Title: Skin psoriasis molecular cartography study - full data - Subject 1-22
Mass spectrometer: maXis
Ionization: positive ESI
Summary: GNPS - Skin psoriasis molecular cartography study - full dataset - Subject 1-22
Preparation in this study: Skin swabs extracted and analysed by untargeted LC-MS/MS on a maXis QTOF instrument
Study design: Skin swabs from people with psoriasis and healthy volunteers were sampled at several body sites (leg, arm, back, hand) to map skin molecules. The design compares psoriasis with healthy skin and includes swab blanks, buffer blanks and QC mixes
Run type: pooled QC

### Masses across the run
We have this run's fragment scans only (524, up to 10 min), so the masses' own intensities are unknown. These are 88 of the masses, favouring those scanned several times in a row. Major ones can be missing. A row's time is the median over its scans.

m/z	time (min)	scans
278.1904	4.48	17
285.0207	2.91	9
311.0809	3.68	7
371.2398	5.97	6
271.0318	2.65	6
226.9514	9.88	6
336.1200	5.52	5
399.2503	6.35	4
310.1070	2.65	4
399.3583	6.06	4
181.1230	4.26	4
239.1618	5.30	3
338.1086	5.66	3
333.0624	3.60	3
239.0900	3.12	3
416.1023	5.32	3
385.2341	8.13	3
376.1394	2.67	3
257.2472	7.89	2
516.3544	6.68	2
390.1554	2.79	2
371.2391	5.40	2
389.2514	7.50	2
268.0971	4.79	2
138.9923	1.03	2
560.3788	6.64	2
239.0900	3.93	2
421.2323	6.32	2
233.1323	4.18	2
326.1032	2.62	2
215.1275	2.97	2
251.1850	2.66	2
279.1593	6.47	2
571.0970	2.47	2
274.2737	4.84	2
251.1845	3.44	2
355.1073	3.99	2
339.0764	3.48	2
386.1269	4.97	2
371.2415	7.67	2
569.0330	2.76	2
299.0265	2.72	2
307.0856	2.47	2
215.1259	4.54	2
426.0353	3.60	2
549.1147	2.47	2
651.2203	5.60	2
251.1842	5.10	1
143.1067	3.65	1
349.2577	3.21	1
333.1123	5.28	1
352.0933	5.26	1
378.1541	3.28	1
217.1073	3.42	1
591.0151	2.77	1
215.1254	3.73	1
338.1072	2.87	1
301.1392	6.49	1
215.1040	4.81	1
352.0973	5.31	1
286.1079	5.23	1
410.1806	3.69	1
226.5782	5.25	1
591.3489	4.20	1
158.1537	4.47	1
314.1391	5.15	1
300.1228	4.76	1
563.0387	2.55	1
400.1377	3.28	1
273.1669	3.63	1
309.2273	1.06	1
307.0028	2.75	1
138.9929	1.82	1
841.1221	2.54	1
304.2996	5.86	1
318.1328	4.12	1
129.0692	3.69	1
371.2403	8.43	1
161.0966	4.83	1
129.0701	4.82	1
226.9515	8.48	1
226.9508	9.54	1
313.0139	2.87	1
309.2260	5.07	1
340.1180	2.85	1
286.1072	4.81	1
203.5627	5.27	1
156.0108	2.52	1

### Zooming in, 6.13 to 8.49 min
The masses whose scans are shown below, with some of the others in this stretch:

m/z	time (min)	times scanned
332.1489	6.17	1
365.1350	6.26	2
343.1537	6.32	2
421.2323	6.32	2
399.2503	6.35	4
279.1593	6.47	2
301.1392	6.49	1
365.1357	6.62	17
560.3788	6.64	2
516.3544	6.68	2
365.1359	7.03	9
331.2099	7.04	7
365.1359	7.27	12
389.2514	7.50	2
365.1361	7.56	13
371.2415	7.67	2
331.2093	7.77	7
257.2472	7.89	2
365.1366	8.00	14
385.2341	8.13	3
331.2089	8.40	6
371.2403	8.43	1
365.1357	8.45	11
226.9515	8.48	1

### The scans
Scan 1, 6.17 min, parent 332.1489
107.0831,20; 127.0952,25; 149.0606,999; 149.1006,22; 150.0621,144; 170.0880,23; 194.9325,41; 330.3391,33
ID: [M+NH4]+ of C18H18O5, probably Diethylene glycol dibenzoate, O=C(OCCOCCOC(=O)c1ccccc1)c1ccccc1. This scan alone may not settle the call. Estimated probability 0.73.
Chance of each structure for C18H18O5 [M+NH4]+:
- 0.73 Diethylene glycol dibenzoate, O=C(OCCOCCOC(=O)c1ccccc1)c1ccccc1
- 0.27 other
Assigned peaks:
- 149.0606 = C9H9O2+

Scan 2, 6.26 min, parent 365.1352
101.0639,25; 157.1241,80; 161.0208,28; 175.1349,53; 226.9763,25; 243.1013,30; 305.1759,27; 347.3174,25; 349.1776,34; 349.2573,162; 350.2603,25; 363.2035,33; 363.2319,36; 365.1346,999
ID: Tentative composition C20H22NaO5+. This scan alone may not settle the call.

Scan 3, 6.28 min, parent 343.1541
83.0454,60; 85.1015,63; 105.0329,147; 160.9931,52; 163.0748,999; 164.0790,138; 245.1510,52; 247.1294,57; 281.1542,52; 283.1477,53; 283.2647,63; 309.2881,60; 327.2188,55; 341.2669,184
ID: [M+H]+ of C20H22O5; probably Di(propylene glycol) dibenzoate, CC(COCC(C)OC(=O)c1ccccc1)OC(=O)c1ccccc1 or a near isomer. Estimated probability 0.75.
Chance of each structure for C20H22O5 [M+H]+:
- 0.47 Di(propylene glycol) dibenzoate, CC(COCC(C)OC(=O)c1ccccc1)OC(=O)c1ccccc1
- 0.03 2-(2-benzoyloxypropoxy)propyl benzoate, CC(COC(=O)c1ccccc1)OCC(C)OC(=O)c1ccccc1
- 0.50 other
Assigned peaks:
- 281.1542 = C19H21O2+
- 163.0748 = C10H11O2+
- 105.0329 = C7H5O+
- 85.1015 = C6H13+

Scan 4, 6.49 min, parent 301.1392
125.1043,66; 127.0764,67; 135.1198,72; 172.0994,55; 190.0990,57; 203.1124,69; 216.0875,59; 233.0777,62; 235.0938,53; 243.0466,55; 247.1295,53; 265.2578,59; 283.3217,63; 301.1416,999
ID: Tentative composition C16H22NaO4+. This scan alone may not settle the call.

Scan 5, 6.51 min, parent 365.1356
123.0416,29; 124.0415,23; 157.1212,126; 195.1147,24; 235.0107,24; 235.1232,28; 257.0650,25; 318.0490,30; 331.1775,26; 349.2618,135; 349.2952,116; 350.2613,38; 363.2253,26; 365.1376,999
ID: Composition C20H22NaO5+; not identified further. This ion alone may not settle the call.

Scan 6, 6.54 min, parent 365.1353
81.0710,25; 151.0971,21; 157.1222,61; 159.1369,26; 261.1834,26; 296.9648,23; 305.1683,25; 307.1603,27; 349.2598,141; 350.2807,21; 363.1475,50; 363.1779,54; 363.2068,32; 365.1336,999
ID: Composition C20H22NaO5+; not identified further. This ion alone may not settle the call.

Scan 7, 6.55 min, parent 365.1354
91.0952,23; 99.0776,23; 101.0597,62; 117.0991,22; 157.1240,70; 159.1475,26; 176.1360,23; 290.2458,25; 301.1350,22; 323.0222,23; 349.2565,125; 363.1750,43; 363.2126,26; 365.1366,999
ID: Tentative composition C20H22NaO5+. This ion alone may not settle the call.

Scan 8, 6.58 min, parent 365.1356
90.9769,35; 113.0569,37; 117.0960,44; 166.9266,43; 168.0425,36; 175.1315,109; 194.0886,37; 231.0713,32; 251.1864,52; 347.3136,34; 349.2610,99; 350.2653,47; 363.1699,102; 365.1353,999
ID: Tentative composition C20H22NaO5+.

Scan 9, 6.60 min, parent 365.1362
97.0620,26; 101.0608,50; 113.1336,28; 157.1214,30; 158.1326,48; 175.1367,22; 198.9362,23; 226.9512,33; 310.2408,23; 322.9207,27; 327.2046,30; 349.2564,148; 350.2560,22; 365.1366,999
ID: By mass alone: 113.1336 C8H17+, 101.0608 C5H9O2+. No confident formula. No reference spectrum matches.

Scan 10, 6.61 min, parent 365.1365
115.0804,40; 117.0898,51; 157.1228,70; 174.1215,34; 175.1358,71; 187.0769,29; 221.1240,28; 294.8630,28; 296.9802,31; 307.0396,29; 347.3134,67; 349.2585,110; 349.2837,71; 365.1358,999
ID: By mass alone: 157.1228 C9H17O2+. No confident formula. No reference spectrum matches.

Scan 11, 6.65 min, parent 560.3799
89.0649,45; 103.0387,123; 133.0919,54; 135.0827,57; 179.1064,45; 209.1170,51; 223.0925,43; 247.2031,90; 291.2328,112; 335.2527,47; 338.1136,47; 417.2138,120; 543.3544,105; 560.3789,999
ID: Losses from the precursor: NH3 to 543.3544. By mass alone: 103.0387 C4H7O3+. No confident formula. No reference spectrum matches.

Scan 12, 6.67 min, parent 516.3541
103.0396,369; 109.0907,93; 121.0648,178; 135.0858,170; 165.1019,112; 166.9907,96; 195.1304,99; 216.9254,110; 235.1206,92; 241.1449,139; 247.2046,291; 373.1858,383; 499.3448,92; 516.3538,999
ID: Tentative composition C24H54NO8S+. The call may need more than this one scan.

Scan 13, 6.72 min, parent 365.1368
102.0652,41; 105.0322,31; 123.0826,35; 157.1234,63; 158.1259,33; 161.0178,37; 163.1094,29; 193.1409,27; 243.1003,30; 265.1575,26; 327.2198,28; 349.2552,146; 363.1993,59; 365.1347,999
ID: By mass alone: 157.1234 C9H17O2+, 102.0652 C3H8N3O+. No confident formula. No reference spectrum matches.

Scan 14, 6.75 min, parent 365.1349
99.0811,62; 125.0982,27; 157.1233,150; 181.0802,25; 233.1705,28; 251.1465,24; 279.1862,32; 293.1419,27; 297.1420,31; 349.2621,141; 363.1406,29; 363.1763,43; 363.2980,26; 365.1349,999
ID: By mass alone: 157.1233 C9H17O2+, 99.0811 C6H11O+. No confident formula. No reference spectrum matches.

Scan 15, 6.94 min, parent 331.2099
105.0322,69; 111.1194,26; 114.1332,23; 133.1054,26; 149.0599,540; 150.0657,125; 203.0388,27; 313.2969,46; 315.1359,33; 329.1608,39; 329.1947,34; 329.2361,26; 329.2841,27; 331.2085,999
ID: Ranked ion formulas (unconfirmed): C17H31O6+ 0.22. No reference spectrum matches.

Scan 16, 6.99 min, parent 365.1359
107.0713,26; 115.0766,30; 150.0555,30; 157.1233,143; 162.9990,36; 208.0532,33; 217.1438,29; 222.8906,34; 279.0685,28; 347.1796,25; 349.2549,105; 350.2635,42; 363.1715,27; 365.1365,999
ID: By mass alone: 157.1233 C9H17O2+. No confident formula. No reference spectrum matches.

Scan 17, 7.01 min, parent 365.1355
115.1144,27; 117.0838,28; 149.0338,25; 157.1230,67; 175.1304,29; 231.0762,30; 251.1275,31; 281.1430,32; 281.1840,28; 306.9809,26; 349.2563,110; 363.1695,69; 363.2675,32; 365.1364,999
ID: By mass alone: 157.1230 C9H17O2+. No confident formula. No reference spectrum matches.

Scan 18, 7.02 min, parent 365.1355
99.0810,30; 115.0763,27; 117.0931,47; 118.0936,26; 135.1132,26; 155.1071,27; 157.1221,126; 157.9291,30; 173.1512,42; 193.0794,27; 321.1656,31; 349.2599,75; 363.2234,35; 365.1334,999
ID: By mass alone: 155.1071 C9H15O2+, 115.0763 C6H11O2+, 99.0810 C6H11O+. No confident formula. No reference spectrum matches.

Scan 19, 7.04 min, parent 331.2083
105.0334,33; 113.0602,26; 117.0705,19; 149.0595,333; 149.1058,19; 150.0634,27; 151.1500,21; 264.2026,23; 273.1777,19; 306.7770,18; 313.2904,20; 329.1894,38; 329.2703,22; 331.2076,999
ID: By mass alone: 117.0705 C9H9+, 113.0602 C6H9O2+. No confident formula. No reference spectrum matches.

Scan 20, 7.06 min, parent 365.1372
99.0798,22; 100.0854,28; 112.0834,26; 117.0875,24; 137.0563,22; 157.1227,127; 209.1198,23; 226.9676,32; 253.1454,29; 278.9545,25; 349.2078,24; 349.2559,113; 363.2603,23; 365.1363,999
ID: By mass alone: 157.1227 C9H17O2+. No confident formula. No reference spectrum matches.

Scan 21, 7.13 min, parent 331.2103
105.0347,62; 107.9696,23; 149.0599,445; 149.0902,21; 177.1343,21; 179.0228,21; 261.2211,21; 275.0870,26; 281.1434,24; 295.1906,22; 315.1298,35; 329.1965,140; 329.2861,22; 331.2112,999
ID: Ranked ion formulas (unconfirmed): C17H31O6+ 0.22. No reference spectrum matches.

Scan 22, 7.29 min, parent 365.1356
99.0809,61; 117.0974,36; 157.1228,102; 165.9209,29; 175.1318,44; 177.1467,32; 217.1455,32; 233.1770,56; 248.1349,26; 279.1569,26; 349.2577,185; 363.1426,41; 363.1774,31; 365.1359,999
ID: By mass alone: 157.1228 C9H17O2+, 99.0809 C6H11O+. No confident formula. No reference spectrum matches.

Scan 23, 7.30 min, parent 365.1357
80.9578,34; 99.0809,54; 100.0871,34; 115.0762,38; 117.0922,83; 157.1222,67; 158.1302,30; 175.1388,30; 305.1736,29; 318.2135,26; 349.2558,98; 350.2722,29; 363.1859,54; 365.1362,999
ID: Tentative composition C20H22NaO5+. The call may need more than this one scan.

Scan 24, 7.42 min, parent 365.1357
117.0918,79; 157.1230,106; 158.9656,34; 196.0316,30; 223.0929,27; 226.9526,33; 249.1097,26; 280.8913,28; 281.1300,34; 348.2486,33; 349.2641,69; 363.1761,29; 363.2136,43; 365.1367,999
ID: By mass alone: 157.1230 C9H17O2+, 117.0918 C6H13O2+. No confident formula. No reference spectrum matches.

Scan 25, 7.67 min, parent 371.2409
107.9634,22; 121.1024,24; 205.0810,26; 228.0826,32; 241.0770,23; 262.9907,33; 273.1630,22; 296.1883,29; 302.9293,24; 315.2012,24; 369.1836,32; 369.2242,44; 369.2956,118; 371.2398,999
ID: No confident formula. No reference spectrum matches.

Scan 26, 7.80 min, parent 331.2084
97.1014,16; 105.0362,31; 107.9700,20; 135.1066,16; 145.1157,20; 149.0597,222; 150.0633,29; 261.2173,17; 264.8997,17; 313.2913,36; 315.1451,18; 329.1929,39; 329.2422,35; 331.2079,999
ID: By mass alone: 97.1014 C7H13+. No confident formula. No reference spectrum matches.

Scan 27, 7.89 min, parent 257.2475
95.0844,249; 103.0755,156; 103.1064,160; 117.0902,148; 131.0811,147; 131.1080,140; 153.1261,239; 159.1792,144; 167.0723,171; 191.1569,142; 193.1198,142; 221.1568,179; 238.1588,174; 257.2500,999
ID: No confident formula. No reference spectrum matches.

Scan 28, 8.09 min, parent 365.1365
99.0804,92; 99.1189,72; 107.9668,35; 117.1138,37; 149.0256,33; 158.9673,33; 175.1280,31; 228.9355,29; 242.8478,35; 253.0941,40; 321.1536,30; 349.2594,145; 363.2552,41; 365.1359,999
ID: By mass alone: 117.1138 C4H13N4+. No confident formula. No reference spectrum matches.

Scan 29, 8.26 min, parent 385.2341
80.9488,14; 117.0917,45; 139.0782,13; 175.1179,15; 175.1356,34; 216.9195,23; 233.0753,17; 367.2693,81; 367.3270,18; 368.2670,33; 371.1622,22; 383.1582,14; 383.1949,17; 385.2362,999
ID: By mass alone: 117.0917 C6H13O2+. No confident formula. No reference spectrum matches.

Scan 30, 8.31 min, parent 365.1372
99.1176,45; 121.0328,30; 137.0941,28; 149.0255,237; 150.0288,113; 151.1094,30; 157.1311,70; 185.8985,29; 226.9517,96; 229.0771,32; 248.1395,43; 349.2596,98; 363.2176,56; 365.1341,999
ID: By mass alone: 99.1176 C7H15+. No confident formula. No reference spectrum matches.

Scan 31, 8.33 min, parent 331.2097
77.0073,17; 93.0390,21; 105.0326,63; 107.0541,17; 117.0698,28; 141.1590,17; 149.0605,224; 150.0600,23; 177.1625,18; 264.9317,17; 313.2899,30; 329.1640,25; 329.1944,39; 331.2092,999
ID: By mass alone: 117.0698 C9H9+. Ranked ion formulas (unconfirmed): C17H31O6+ 0.20. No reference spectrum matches.

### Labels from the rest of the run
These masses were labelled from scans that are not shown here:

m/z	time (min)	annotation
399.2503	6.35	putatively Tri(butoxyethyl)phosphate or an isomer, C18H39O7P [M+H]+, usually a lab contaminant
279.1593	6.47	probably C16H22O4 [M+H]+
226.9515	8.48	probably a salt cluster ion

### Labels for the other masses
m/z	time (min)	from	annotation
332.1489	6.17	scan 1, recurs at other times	likely Diethylene glycol dibenzoate, C18H18O5 [M+NH4]+, usually a lab contaminant (perhaps background, or a peak's tail)
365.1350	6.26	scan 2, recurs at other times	tentatively C20H22NaO5+ (perhaps background, or a peak's tail)
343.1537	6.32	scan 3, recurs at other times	likely Di(propylene glycol) dibenzoate or an isomer, C20H22O5 [M+H]+, usually a lab contaminant (perhaps background, or a peak's tail)
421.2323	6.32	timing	probably [M+Na]+ of the molecule that gives 399.2503 (putatively Tri(butoxyethyl)phosphate or an isomer), usually a lab contaminant
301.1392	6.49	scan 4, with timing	probably [M+Na]+ of the molecule that gives 279.1593 (C16H22O4)
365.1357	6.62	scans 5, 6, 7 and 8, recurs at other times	probably C20H22NaO5+ (perhaps background, or a peak's tail)
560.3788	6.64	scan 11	unlabelled
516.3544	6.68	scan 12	tentatively C24H54NO8S+
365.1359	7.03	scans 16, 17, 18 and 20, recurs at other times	unlabelled (perhaps background, or a peak's tail)
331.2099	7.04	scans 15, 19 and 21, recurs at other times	unlabelled (perhaps background, or a peak's tail)
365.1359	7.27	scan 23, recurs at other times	tentatively C20H22NaO5+ (perhaps background, or a peak's tail)
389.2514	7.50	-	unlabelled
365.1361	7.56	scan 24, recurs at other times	unlabelled (perhaps background, or a peak's tail)
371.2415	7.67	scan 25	unlabelled
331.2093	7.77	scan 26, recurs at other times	unlabelled (perhaps background, or a peak's tail)
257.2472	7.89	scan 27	unlabelled
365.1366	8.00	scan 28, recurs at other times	unlabelled (perhaps background, or a peak's tail)
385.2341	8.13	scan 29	unlabelled
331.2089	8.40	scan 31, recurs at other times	unlabelled (perhaps background, or a peak's tail)
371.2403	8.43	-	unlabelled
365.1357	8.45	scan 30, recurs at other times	unlabelled (perhaps background, or a peak's tail)

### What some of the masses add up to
- At 6.35 min, 2 masses probably come from one molecule, putatively Tri(butoxyethyl)phosphate or an isomer (C18H39O7P), usually a lab contaminant: 399.2503 [M+H]+ and 421.2323 [M+Na]+.
- At 6.47 min, 2 masses probably come from one molecule, C16H22O4: 279.1593 [M+H]+ and 301.1392 [M+Na]+.